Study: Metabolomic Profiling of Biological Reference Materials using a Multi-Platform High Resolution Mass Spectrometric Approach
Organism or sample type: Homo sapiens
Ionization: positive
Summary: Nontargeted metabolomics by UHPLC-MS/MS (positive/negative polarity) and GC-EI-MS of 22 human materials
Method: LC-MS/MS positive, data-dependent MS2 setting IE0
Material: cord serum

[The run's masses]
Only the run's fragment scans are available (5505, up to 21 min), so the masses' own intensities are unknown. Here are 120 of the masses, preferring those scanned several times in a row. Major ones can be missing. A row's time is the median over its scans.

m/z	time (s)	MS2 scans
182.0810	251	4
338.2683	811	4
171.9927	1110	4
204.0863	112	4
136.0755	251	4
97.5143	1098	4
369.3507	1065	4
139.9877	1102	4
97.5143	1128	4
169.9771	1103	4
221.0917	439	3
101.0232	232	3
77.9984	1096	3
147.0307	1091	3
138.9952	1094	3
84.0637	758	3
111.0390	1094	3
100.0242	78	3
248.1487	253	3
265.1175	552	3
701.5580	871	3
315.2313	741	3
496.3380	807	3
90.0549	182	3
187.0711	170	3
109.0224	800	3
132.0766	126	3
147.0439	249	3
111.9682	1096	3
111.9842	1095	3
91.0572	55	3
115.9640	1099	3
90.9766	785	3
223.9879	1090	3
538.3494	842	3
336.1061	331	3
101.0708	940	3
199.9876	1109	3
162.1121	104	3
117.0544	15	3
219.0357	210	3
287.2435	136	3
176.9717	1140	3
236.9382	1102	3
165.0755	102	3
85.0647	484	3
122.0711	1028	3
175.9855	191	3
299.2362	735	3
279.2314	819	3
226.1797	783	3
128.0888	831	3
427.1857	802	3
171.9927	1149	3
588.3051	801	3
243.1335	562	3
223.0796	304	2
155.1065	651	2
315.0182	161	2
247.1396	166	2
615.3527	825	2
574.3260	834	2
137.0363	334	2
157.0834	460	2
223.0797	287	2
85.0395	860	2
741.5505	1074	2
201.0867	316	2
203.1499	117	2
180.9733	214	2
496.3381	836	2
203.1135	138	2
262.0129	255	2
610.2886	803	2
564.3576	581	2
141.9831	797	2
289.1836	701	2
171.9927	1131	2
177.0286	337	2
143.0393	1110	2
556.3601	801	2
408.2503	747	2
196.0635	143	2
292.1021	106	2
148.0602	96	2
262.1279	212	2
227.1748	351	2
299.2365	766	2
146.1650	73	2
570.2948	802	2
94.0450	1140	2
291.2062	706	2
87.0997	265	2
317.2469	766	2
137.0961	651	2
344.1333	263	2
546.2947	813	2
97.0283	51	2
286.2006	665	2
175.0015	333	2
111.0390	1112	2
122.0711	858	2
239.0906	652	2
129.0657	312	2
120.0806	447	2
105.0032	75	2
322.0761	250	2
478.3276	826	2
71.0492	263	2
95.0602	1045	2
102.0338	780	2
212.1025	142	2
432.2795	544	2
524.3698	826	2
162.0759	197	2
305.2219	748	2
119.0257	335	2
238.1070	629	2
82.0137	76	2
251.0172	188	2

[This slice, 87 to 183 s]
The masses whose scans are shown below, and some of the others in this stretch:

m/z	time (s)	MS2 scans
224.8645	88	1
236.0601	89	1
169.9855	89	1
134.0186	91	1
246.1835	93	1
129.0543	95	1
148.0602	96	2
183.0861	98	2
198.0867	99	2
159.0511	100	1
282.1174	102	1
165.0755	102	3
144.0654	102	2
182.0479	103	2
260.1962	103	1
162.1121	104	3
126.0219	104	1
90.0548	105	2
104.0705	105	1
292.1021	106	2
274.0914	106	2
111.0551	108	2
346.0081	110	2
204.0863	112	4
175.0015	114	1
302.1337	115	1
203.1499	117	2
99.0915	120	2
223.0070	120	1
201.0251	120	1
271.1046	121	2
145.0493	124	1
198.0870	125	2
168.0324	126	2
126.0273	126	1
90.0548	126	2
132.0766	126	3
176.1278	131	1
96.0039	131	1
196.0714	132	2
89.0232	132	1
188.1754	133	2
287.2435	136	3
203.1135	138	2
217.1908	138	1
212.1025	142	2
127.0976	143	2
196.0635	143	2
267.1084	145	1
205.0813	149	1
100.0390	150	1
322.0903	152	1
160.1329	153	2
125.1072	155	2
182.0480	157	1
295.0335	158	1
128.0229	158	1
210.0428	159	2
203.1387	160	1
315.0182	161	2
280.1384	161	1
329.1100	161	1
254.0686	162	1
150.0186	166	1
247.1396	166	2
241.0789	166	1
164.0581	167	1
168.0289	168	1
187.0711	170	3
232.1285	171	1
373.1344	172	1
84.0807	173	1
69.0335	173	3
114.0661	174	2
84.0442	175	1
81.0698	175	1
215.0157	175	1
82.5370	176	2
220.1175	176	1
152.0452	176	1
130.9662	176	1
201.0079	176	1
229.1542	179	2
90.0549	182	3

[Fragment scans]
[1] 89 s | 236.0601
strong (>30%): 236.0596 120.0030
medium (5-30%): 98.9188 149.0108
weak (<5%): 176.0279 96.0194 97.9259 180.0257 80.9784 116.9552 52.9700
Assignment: Unknown.

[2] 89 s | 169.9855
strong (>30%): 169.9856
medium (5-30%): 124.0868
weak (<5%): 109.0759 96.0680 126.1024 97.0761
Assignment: Not annotated.

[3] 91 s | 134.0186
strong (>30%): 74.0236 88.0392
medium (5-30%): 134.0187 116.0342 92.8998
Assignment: No annotation.

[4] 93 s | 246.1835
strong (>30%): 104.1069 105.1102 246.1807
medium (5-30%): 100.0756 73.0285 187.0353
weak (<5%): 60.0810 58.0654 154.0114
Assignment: By mass alone: 104.1069 C5H14NO+, 100.0756 C5H10NO+.

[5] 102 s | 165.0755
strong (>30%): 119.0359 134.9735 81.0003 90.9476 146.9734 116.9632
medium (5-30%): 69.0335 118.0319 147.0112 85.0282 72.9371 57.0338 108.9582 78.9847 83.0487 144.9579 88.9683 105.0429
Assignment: Likely formula C6H12O5 ([M+H]+, ion C6H13O5+).

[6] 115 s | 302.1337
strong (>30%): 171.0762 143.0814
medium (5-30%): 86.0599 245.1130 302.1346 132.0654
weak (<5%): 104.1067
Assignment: [M+H]+ of C12H19N3O6; probably NCC(=O)N1CC(O)CC1C(=O)N1CC(O)CC1C(=O)O or a near isomer. (p = 0.72). Likely class: Carboxylic acids and derivatives.
Peaks: 86.0599 = C4H8NO+; 132.0654 = C5H10NO3+; 143.0814 = C6H11N2O2+; 171.0762 = C7H11N2O3+; 245.1130 = C10H17N2O5+; 302.1346 = precursor

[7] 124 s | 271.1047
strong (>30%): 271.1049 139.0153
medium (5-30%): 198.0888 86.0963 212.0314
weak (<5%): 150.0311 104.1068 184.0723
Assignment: Neutral losses: C3H9N to 212.0314. By mass alone: 104.1068 C5H14NO+, 86.0963 C5H12N+. Tentative formulas, best first: C8H20N2O6P+ 0.25; C13H16N2NaO3+ 0.09.

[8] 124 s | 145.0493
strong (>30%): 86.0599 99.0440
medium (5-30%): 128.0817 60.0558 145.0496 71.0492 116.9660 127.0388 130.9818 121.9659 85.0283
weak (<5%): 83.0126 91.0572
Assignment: Composition C6H9O4+; not identified further. Much of the strong signal is not assigned to this ion.

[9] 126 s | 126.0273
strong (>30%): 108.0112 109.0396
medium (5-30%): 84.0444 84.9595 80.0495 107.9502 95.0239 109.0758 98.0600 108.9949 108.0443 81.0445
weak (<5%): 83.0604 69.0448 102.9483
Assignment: Composition C2H5N3NaO2+; not identified further. This ion alone may not settle the call.

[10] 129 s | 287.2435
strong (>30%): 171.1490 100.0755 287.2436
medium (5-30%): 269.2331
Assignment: Likely N1,N12-Diacetylspermine, CC(=O)NCCCNCCCCNCCCNC(C)=O (C14H30N4O2, [M+H]+). (p = 0.72). Likely class: Carboximidic acids and derivatives.
Peaks: 100.0755 = C5H10NO+ (piece *CCCNC(C)=O); 171.1490 = C9H19N2O+ (piece *CCCCNCCCNC(C)=O); 269.2331 = C14H29N4O+; 287.2436 = precursor
Chance of each structure for C14H30N4O2 [M+H]+: 72% N1,N12-Diacetylspermine, CC(=O)NCCCNCCCCNCCCNC(C)=O; 28% other

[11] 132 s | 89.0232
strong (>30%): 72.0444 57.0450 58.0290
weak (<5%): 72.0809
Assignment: Composition C3H5O3+; not identified further. Much of the strong signal is not assigned to this ion.

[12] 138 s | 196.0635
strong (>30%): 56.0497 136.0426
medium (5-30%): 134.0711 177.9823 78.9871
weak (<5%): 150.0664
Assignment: Neutral losses: C2H4O2 to 136.0426. Tentative formulas, best first: C6H14NO4S+ 0.80. The first would be C6H13NO4S as [M+H]+. Under C6H14NO4S+: assigned product ions: 136.0426 C4H10NO2S+, 56.0497 C3H6N+.

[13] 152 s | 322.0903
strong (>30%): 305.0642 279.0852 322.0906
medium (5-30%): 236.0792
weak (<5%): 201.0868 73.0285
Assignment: Neutral losses: NH3 to 305.0642, HNCO to 279.0852.

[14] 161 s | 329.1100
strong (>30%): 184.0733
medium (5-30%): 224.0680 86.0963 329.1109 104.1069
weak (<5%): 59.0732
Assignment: By mass alone: 104.1069 C5H14NO+, 86.0963 C5H12N+. Tentative formulas, best first: C15H18N2NaO5+ 0.24.

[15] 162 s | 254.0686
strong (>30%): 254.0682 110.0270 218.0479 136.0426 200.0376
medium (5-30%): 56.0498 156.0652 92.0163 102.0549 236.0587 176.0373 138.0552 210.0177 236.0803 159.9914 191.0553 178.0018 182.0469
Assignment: Likely formula C8H15NO6S ([M+H]+, ion C8H16NO6S+). (p = 0.85). Likely class: Carboxylic acids and derivatives. This scan alone may not settle the call.
Peaks: 56.0498 = C3H6N+; 92.0163 = C2H6NOS+; 102.0549 = C4H8NO2+; 110.0270 = C2H8NO2S+; 136.0426 = C4H10NO2S+; 138.0552 = C7H8NO2+; 156.0652 = C7H10NO3+; 159.9914 = CH6NO6S+; 176.0373 = C6H10NO3S+; 191.0553 = C7H11O6+; 200.0376 = C8H10NO3S+; 218.0479 = C8H12NO4S+; 236.0587 = C8H14NO5S+; 254.0682 = precursor

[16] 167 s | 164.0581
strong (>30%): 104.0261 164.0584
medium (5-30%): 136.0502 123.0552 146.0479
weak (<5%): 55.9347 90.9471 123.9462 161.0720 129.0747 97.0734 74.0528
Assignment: Neutral losses: H2O to 146.0479. By mass alone: 123.0552 C6H7N2O+. Tentative formulas, best first: C5H11ClN3O+ 0.09.

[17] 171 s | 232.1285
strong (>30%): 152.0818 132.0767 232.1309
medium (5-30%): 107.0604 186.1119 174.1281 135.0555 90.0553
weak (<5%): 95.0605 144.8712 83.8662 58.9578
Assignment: Tentative formulas, best first: C9H18N3O4+ 0.75. The first would be C9H17N3O4 as [M+H]+. Under C9H18N3O4+: fragment formulas: 152.0818 C7H10N3O+, 135.0555 C7H7N2O+, 132.0767 C4H10N3O2+, 107.0604 C6H7N2+, 95.0605 C5H7N2+, 90.0553 C3H8NO2+.

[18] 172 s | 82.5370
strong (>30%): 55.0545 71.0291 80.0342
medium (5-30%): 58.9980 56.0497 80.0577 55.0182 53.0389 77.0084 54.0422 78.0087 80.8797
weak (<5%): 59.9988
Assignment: Not annotated.

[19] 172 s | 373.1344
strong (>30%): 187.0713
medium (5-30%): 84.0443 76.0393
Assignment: The ion at 187.0713 would be the monomer if this is a proton-bound dimer. By mass alone: 84.0443 C4H6NO+, 76.0393 C2H6NO2+. Tentative formulas, best first: C14H21N4O8+ 0.41.

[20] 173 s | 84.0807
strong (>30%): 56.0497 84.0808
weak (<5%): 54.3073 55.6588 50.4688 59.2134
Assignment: Composition C5H10N+; not identified further. This scan alone may not settle the call. (p = 0.98).
Peaks: 56.0497 = C3H6N+; 84.0808 = precursor
Chance of each structure for C5H9N [M+H]+: 9% Pentanenitrile, CCCCC#N; 3% 2-Methylbutyronitrile, CCC(C)C#N; 88% other

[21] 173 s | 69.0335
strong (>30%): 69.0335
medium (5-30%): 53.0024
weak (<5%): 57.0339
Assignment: Tentative composition C4H5O+. This scan alone may not settle the call. (p = 0.80).
Peaks: 53.0024 = C3HO+; 69.0335 = precursor
Chance of each structure for C4H6O2 [M+H-H2O]+: 9% Crotonic acid, CC=CC(=O)O; 5% Methacrylic acid, C=C(C)C(=O)O; 86% other

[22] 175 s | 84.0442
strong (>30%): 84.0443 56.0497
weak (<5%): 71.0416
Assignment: Likely formula C4H5NO ([M+H]+, ion C4H6NO+). This scan alone may not settle the call. (p = 0.83).
Peaks: 56.0497 = C3H6N+; 84.0443 = precursor
Chance of each structure for C4H5NO [M+H]+: 7% 3-methylideneazetidin-2-one, C=C1CNC1=O; 4% allyl isocyanate, C=CCN=C=O; 4% 3-ethenylaziridin-2-one, C=CC1NC1=O; 85% other

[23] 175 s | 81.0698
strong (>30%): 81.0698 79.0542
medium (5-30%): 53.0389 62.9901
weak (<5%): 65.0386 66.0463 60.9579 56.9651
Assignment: Composition C6H9+; not identified further.

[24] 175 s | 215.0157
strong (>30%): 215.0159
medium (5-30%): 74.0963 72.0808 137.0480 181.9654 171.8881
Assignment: Tentative composition C6H8NaO7+. This ion alone may not settle the call.

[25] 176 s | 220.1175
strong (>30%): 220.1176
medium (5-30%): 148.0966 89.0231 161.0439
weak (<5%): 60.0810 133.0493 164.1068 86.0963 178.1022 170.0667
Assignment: Likely formula C9H18NO5 ([M]+, ion C9H18NO5+). (p = 0.78).
Peaks: 60.0810 = C3H10N+; 89.0231 = C3H5O3+; 133.0493 = C5H9O4+; 148.0966 = C6H14NO3+; 161.0439 = C6H9O5+; 220.1176 = precursor
Chance of each structure for C9H18NO5 [M]+: 18% CC(OC(=O)OCC[N+](C)(C)C)C(=O)O (in silico); 82% other

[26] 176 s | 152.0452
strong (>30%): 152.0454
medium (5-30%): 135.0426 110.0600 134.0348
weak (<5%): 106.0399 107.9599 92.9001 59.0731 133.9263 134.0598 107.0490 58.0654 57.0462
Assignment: Likely formula C6H5N3O2 ([M+H]+, ion C6H6N3O2+). (p = 0.84).
Peaks: 106.0399 = C5H4N3+; 134.0348 = C6H4N3O+; 135.0426 = C6H5N3O+•; 152.0454 = precursor

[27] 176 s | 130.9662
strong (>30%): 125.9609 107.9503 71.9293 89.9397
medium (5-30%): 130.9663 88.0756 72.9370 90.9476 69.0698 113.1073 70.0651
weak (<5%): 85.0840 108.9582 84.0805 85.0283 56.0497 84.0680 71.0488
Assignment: Reads as inorganic or metal-containing ion. (p = 0.80)

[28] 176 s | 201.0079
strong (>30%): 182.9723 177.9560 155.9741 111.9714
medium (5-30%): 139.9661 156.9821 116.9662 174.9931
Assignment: Reads as inorganic or metal-containing ion. (p = 0.65)

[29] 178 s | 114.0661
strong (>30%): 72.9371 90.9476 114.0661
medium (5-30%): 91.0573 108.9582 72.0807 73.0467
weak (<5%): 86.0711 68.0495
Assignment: Composition C4H8N3O+; not identified further. This scan alone may not settle the call. Much of the strong signal is not assigned to this ion.

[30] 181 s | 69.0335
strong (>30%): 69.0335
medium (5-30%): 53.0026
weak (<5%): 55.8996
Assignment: Tentative composition C4H5O+. This scan alone may not settle the call. (p = 0.80).
Peaks: 53.0026 = C3HO+; 69.0335 = precursor
Chance of each structure for C4H6O2 [M+H-H2O]+: 9% Crotonic acid, CC=CC(=O)O; 5% Methacrylic acid, C=C(C)C(=O)O; 86% other

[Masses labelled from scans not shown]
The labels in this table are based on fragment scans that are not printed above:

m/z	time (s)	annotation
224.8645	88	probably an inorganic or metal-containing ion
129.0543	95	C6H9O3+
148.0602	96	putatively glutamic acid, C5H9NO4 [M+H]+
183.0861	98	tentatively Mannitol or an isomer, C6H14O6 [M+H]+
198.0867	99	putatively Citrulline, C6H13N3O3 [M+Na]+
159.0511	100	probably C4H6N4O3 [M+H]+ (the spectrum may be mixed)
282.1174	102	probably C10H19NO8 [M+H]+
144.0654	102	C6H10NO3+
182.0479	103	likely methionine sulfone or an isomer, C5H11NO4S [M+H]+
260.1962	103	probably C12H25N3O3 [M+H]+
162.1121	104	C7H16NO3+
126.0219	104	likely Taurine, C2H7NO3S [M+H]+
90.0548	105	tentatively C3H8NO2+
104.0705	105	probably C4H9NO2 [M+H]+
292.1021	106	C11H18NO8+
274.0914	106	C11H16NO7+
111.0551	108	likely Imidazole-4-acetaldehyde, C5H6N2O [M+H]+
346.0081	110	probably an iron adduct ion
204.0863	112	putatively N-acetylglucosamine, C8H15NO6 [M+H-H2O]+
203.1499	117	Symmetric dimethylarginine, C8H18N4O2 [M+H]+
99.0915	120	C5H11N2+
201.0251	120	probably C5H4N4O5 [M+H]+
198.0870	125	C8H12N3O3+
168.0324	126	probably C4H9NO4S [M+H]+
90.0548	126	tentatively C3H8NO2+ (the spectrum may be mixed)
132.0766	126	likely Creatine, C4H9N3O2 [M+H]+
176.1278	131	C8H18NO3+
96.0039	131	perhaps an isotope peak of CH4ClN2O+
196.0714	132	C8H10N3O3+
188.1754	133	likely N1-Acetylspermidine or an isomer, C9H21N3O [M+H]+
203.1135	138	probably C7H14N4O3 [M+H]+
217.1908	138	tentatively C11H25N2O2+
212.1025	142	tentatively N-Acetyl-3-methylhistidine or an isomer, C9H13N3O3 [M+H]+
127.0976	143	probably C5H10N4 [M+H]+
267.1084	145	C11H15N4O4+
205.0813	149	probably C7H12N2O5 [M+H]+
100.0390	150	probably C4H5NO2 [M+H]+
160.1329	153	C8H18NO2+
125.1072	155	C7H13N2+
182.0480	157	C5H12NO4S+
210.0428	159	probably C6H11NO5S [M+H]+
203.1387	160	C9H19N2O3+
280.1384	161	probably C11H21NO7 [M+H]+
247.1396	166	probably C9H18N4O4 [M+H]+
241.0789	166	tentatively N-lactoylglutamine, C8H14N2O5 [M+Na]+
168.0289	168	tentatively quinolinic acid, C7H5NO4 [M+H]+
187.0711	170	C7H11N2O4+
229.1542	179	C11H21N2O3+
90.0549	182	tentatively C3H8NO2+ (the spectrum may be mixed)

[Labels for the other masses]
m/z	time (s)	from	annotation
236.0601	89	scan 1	unassigned
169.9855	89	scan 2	unassigned
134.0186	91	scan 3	unassigned
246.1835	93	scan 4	unassigned
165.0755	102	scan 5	probably C6H12O5 [M+H]+
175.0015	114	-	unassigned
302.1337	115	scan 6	likely NCC(=O)N1CC(O)CC1C(=O)N1CC(O)CC1C(=O)O or an isomer, C12H19N3O6 [M+H]+
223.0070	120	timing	probably [M+Na]+ of the molecule that gives 201.0251 (C5H4N4O5)
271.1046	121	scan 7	unassigned
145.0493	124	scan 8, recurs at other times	probably C6H9O4+ (the spectrum may be mixed) (perhaps background, or a peak's tail)
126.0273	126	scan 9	probably C2H5N3NaO2+
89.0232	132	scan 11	probably C3H5O3+ (the spectrum may be mixed)
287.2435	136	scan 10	likely N1,N12-Diacetylspermine, C14H30N4O2 [M+H]+
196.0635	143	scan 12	unassigned
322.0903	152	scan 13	unassigned
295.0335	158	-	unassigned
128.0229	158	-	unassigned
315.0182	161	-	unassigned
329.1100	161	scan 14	unassigned
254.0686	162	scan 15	probably C8H15NO6S [M+H]+
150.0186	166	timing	probably [M+H-H2O]+ of the molecule that gives 168.0289 (tentatively quinolinic acid)
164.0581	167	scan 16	unassigned
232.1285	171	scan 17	unassigned
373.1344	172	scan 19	unassigned
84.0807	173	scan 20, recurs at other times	probably C5H10N+ (perhaps background, or a peak's tail)
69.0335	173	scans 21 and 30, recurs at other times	tentatively C4H5O+ (perhaps background, or a peak's tail)
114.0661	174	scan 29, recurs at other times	probably C4H8N3O+ (the spectrum may be mixed) (perhaps background, or a peak's tail)
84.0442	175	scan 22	probably C4H5NO [M+H]+
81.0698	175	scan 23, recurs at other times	probably C6H9+ (perhaps background, or a peak's tail)
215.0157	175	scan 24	tentatively C6H8NaO7+
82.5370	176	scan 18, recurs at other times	unassigned (perhaps background, or a peak's tail)
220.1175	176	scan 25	probably C9H18NO5 [M]+
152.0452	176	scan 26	probably C6H5N3O2 [M+H]+
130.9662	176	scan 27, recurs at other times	probably an inorganic or metal-containing ion (perhaps background, or a peak's tail)
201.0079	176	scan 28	probably an inorganic or metal-containing ion

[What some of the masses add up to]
- At 120 s, 2 masses probably come from one molecule, C5H4N4O5: 201.0251 [M+H]+ and 223.0070 [M+Na]+.
- At 168 s, 2 masses probably come from one molecule, tentatively quinolinic acid (C7H5NO4): 168.0289 [M+H]+ and 150.0186 [M+H-H2O]+.